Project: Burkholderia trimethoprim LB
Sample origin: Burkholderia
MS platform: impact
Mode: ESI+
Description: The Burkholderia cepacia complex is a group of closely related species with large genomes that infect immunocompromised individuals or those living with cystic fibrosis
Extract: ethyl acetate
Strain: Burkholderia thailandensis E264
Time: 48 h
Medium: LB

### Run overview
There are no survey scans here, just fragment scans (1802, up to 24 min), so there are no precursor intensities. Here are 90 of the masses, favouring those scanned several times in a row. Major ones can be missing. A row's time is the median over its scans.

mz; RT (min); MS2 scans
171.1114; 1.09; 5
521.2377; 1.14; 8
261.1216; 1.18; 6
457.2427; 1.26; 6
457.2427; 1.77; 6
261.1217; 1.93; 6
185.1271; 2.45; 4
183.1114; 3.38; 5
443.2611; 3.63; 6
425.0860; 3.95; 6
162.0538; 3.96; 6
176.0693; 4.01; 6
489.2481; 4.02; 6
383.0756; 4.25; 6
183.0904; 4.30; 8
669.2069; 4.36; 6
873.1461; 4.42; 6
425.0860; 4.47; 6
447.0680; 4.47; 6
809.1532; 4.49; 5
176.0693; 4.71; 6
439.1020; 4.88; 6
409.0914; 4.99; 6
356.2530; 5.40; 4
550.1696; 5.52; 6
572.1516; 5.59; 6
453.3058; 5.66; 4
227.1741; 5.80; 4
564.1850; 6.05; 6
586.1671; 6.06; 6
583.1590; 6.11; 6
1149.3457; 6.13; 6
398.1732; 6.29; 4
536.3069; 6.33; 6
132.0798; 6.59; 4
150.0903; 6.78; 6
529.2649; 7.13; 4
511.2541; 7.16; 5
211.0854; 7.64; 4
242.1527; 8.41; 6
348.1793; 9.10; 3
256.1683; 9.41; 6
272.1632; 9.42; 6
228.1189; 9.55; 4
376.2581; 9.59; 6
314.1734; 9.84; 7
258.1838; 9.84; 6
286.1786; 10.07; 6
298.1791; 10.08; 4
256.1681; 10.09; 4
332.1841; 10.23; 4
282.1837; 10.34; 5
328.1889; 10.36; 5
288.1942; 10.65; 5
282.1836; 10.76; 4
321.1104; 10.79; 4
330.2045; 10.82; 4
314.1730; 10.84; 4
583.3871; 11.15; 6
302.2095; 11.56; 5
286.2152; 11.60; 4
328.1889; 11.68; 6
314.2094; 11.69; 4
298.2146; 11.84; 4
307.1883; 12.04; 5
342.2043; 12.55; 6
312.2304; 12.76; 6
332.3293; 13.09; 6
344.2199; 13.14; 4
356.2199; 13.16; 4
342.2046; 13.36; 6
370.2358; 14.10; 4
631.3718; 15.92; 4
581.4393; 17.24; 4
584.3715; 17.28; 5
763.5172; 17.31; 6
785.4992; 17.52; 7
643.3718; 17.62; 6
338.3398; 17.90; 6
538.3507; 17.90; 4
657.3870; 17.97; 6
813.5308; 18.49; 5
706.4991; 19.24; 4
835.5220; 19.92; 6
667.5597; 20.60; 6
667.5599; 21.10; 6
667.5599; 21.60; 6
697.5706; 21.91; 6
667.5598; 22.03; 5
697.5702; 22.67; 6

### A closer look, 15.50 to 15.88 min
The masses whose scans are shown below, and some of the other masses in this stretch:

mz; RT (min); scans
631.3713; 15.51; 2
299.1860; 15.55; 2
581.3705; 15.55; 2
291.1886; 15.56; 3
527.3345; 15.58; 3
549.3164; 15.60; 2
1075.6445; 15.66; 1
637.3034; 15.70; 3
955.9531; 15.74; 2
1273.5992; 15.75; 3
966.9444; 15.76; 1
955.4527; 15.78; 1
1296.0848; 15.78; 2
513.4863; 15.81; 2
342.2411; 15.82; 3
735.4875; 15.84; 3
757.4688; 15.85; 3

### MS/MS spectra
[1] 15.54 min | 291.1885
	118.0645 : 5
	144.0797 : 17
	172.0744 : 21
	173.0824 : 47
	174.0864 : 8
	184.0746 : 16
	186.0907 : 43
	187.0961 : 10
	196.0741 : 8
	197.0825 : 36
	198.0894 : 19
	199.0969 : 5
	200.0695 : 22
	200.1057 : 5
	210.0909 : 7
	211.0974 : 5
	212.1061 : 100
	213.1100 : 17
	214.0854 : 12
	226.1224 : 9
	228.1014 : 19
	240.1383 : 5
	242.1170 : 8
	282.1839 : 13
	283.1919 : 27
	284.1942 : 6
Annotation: Fragments with one fitting formula: 144.0797 C10H10N+, 118.0645 C8H8N+.

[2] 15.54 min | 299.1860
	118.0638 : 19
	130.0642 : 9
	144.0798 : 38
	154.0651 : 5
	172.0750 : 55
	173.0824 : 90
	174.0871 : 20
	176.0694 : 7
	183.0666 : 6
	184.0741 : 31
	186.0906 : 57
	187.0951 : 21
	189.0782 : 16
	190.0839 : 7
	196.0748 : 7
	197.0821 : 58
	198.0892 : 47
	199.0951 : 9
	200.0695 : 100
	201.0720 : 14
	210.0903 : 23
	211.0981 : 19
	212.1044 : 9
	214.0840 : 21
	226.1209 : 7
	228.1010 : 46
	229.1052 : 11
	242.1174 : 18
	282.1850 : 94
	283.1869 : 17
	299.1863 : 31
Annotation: Likely calcium adduct ion: CaC13H29N3O2+.

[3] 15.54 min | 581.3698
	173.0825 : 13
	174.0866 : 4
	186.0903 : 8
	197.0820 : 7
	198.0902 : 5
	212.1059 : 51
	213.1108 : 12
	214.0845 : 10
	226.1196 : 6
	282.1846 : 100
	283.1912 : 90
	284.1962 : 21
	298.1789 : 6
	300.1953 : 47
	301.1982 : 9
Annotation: Ranked ion formulas (unconfirmed): C30H53N4O5S+ 0.09.

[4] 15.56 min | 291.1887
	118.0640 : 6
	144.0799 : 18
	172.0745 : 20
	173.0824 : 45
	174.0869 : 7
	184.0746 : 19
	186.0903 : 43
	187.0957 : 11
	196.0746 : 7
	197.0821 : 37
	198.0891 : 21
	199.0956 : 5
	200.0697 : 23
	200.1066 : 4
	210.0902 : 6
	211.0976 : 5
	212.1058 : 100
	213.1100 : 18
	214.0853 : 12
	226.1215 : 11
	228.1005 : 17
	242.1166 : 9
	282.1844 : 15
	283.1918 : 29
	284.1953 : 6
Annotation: Fragments with one fitting formula: 144.0799 C10H10N+, 118.0640 C8H8N+.

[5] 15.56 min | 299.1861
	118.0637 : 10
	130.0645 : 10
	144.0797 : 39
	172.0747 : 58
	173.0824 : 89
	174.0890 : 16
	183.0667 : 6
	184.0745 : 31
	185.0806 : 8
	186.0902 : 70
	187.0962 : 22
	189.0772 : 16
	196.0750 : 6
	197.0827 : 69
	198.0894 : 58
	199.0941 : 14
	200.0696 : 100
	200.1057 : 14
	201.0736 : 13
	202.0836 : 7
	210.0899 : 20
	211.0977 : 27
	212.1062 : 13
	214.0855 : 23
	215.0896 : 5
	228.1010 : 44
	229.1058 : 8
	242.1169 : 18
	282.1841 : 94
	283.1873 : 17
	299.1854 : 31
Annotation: Likely calcium adduct ion: CaC13H29N3O2+.

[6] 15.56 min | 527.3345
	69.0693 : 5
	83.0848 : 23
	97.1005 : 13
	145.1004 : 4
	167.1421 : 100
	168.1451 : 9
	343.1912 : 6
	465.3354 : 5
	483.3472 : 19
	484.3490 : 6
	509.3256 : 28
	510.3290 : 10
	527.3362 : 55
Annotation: C32H47O6+; most likely C32H46O6 as [M+H]+. No structure assigned.
Peaks:
- 527.3362 = precursor
- 509.3256 = C32H45O5+ (loss of H2O)
- 465.3354 = C31H45O3+ (loss of CH2O3)
- 167.1421 = C11H19O+
- 145.1004 = C11H13+
- 97.1005 = C7H13+
- 83.0848 = C6H11+
- 69.0693 = C5H9+

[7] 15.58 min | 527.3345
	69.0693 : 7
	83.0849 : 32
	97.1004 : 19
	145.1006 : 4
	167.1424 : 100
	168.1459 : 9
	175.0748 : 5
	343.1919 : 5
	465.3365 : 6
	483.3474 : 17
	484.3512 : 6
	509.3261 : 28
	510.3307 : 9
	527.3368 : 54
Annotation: C32H47O6+; most likely C32H46O6 as [M+H]+. No structure assigned.
Peaks:
- 527.3368 = precursor
- 175.0748 = C11H11O2+
- 167.1424 = C11H19O+
- 145.1006 = C11H13+
- 97.1004 = C7H13+
- 83.0849 = C6H11+
- 69.0693 = C5H9+

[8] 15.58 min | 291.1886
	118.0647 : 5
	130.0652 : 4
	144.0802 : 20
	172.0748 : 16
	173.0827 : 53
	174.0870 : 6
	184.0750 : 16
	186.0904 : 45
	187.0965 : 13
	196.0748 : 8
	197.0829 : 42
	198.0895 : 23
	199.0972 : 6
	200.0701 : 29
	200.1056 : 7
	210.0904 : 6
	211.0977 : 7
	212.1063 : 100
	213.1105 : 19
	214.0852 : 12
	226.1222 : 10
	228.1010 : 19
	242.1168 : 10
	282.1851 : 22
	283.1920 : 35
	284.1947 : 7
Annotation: Fragments with one fitting formula: 144.0802 C10H10N+, 118.0647 C8H8N+.

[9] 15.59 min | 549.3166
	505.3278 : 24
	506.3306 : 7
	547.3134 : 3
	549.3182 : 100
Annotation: Elutes with scan 6, and together they fit one molecule, C32H46O6, as [M+H]+ there and [M+Na]+ here. The ion is then C32H46NaO6+.
Peaks:
- 505.3278 = C31H46NaO4+ (loss of CO2)

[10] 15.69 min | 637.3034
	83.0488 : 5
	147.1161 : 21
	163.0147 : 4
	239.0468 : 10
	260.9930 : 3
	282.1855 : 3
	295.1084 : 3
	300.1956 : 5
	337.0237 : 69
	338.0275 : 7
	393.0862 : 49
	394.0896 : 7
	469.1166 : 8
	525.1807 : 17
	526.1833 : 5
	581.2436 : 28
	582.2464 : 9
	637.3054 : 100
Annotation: Tentative composition C33H51O8P2+.

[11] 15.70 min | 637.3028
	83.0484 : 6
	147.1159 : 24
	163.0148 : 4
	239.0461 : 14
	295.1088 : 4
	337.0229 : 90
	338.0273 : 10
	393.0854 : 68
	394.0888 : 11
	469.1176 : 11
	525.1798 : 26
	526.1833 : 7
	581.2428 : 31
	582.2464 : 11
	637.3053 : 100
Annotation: Tentative composition C33H51O8P2+.
Peaks:
- 637.3053 = precursor
- 393.0854 = C15H23O8P2+
- 239.0461 = C11H12O4P+
- 163.0148 = C5H8O4P+
- 147.1159 = C11H15+
- 83.0484 = C5H7O+
Ranked candidates for C33H50O8P2 [M+H]+:
- CC(C)(C)c1ccc(OP2(=O)OCC3(CO2)COP(=O)(Oc2ccc(C(C)(C)C)cc2C(C)(C)C)OC3)c(C(C)(C)C)c1 0.47
- none of these 0.53

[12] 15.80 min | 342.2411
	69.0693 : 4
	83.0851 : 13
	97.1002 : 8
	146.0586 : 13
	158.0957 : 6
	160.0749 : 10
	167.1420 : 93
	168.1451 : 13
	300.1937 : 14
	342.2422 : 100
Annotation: C22H32NO2+; most likely C22H31NO2 as [M+H]+. No structure assigned.
Peaks:
- 342.2422 = precursor
- 300.1937 = C19H26NO2+ (loss of C3H6)
- 167.1420 = C11H19O+ (loss of C11H13NO)
- 160.0749 = C10H10NO+ (loss of C12H22O)
- 158.0957 = C11H12N+ (loss of C11H20O2)
- 146.0586 = C9H8NO+ (loss of C13H24O)
- 97.1002 = C7H13+
- 83.0851 = C6H11+
- 69.0693 = C5H9+

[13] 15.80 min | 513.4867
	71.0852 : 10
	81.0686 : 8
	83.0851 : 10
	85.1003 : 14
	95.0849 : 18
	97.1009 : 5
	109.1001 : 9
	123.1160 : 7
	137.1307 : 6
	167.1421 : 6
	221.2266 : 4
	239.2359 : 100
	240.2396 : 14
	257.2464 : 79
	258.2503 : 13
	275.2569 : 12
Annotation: Ion formula C32H65O4+; adduct and structure open.
Peaks:
- 275.2569 = C16H35O3+
- 257.2464 = C16H33O2+
- 239.2359 = C16H31O+
- 167.1421 = C11H19O+
- 123.1160 = C9H15+
- 109.1001 = C8H13+
- 97.1009 = C7H13+
- 95.0849 = C7H11+
- 85.1003 = C6H13+
- 83.0851 = C6H11+
- 81.0686 = C6H9+
- 71.0852 = C5H11+

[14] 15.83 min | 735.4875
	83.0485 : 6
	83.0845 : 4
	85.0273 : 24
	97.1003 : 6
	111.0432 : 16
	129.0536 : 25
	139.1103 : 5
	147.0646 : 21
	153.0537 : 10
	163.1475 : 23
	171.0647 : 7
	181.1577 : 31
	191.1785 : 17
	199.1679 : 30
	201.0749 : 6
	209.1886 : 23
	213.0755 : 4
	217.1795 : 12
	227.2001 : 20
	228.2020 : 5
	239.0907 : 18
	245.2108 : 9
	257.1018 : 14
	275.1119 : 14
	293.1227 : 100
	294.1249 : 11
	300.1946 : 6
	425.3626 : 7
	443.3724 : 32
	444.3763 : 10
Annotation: C38H71O13+; most likely C38H70O13 as [M+H]+. No structure assigned.
Peaks:
- 443.3724 = C26H51O5+
- 293.1227 = C12H21O8+
- 275.1119 = C12H19O7+
- 245.2108 = C14H29O3+
- 239.0907 = C12H15O5+
- 227.2001 = C14H27O2+
- 217.1795 = C12H25O3+
- 213.0755 = C10H13O5+
- 209.1886 = C14H25O+
- 201.0749 = C9H13O5+
- 199.1679 = C12H23O2+
- 191.1785 = C14H23+
- 181.1577 = C12H21O+
- 171.0647 = C8H11O4+
- 163.1475 = C12H19+
- 153.0537 = C8H9O3+
- 147.0646 = C6H11O4+
- 139.1103 = C9H15O+
- 129.0536 = C6H9O3+
- 111.0432 = C6H7O2+
- 97.1003 = C7H13+
- 85.0273 = C4H5O2+
- 83.0845 = C6H11+
- 83.0485 = C5H7O+
Ranked candidates for C38H70O13 [M+H]+:
- CCCCCCCCCCCC(CC(=O)OC(CCCCCCCCC)CC(=O)O)OC1OC(C)C(O)C(O)C1OC1OC(C)C(O)C(O)C1O (in silico) 0.12
- CCCCCCCCCCCC(CC(=O)O)OC(=O)CC(CCCCCCCCC)OC1OC(C)C(O)C(O)C1OC1OC(C)C(O)C(O)C1O (in silico) 0.06
- none of these 0.82

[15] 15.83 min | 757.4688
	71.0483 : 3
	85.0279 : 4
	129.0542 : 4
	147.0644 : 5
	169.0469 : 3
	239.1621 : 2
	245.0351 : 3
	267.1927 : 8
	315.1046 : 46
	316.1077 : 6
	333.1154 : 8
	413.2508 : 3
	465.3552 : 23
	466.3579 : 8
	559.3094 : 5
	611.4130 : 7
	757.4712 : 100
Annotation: Elutes with scan 14, and together they fit one molecule, C38H70O13, as [M+H]+ there and [M+Na]+ here. That would make the ion C38H70NaO13+.
Peaks:
- 757.4712 = precursor
- 611.4130 = C34H59O9+
- 559.3094 = C28H47O11+
- 465.3552 = C28H49O5+
- 413.2508 = C22H37O7+
- 333.1154 = C14H21O9+
- 267.1927 = C14H28NaO3+
- 239.1621 = C14H23O3+
- 169.0469 = C6H10NaO4+
- 147.0644 = C6H11O4+
- 129.0542 = C6H9O3+
- 85.0279 = C4H5O2+
- 71.0483 = C4H7O+
Ranked candidates for C38H70O13 [M+Na]+:
- CCCCCCCCCCCC(CC(=O)OC(CCCCCCCCC)CC(=O)O)OC1OC(C)C(O)C(O)C1OC1OC(C)C(O)C(O)C1O (in silico) 0.21
- none of these 0.79

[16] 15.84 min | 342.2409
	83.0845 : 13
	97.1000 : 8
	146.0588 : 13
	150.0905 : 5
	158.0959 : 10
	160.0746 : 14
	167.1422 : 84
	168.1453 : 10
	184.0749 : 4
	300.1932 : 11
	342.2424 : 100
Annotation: C22H32NO2+; most likely C22H31NO2 as [M+H]+. No structure assigned.
Peaks:
- 342.2424 = precursor
- 300.1932 = C19H26NO2+ (loss of C3H6)
- 184.0749 = C12H10NO+ (loss of C10H22O)
- 167.1422 = C11H19O+ (loss of C11H13NO)
- 160.0746 = C10H10NO+ (loss of C12H22O)
- 158.0959 = C11H12N+ (loss of C11H20O2)
- 150.0905 = C9H12NO+ (loss of C13H20O)
- 146.0588 = C9H8NO+ (loss of C13H24O)
- 97.1000 = C7H13+
- 83.0845 = C6H11+

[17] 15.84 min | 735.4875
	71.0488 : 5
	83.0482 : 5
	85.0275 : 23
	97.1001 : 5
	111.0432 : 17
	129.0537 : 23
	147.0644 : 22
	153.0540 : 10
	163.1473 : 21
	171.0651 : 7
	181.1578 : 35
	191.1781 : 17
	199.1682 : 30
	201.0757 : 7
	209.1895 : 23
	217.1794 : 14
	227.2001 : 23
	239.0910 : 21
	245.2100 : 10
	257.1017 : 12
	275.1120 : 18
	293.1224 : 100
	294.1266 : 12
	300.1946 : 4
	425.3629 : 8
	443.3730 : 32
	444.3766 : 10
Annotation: C38H71O13+; most likely C38H70O13 as [M+H]+. No structure assigned.
Peaks:
- 293.1224 = C12H21O8+
- 275.1120 = C12H19O7+
- 257.1017 = C12H17O6+
- 245.2100 = C14H29O3+
- 239.0910 = C12H15O5+
- 227.2001 = C14H27O2+
- 217.1794 = C12H25O3+
- 209.1895 = C14H25O+
- 199.1682 = C12H23O2+
- 191.1781 = C14H23+
- 181.1578 = C12H21O+
- 171.0651 = C8H11O4+
- 163.1473 = C12H19+
- 153.0540 = C8H9O3+
- 147.0644 = C6H11O4+
- 129.0537 = C6H9O3+
- 111.0432 = C6H7O2+
- 97.1001 = C7H13+
- 85.0275 = C4H5O2+
- 83.0482 = C5H7O+
- 71.0488 = C4H7O+
Ranked candidates for C38H70O13 [M+H]+:
- CCCCCCCCCCCC(CC(=O)OC(CCCCCCCCC)CC(=O)O)OC1OC(C)C(O)C(O)C1OC1OC(C)C(O)C(O)C1O (in silico) 0.12
- CCCCCCCCCCCC(CC(=O)O)OC(=O)CC(CCCCCCCCC)OC1OC(C)C(O)C(O)C1OC1OC(C)C(O)C(O)C1O (in silico) 0.06
- none of these 0.82

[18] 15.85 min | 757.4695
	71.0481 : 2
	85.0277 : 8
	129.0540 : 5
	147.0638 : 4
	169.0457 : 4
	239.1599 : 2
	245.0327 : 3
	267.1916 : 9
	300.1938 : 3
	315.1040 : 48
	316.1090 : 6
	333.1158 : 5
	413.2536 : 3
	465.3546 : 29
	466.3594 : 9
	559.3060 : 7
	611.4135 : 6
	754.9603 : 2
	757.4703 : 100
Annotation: Comes out with scan 14, and together they fit one molecule, C38H70O13, as [M+H]+ there and [M+Na]+ here. So this ion is probably C38H70NaO13+.
Peaks:
- 757.4703 = precursor
- 611.4135 = C34H59O9+
- 333.1158 = C14H21O9+
- 315.1040 = C12H20NaO8+
- 267.1916 = C14H28NaO3+
- 239.1599 = C12H24NaO3+
- 169.0457 = C6H10NaO4+
- 147.0638 = C6H11O4+
- 129.0540 = C6H9O3+
- 85.0277 = C4H5O2+
- 71.0481 = C4H7O+
Ranked candidates for C38H70O13 [M+Na]+:
- CCCCCCCCCCCC(CC(=O)OC(CCCCCCCCC)CC(=O)O)OC1OC(C)C(O)C(O)C1OC1OC(C)C(O)C(O)C1O (in silico) 0.21
- none of these 0.79

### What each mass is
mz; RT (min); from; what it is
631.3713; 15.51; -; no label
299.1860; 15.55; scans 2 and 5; probably a calcium adduct ion
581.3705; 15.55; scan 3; no label
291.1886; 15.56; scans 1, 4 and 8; no label
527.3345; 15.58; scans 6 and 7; probably C32H46O6 [M+H]+
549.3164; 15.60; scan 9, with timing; probably [M+Na]+ of the molecule that gives 527.3345 (C32H46O6)
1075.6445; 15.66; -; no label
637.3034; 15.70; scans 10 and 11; tentatively C33H51O8P2+
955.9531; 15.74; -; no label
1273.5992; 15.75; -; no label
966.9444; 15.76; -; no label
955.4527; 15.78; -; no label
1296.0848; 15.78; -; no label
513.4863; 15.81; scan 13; C32H65O4+
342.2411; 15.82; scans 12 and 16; probably C22H31NO2 [M+H]+
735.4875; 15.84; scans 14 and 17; probably C38H70O13 [M+H]+
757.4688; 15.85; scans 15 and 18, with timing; probably [M+Na]+ of the molecule that gives 735.4875 (C38H70O13)

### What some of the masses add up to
- At 15.58 min, 2 masses probably come from one molecule, C32H46O6: 527.3345 [M+H]+ and 549.3164 [M+Na]+.
- At 15.84 min, 2 masses probably come from one molecule, C38H70O13: 735.4875 [M+H]+ and 757.4688 [M+Na]+.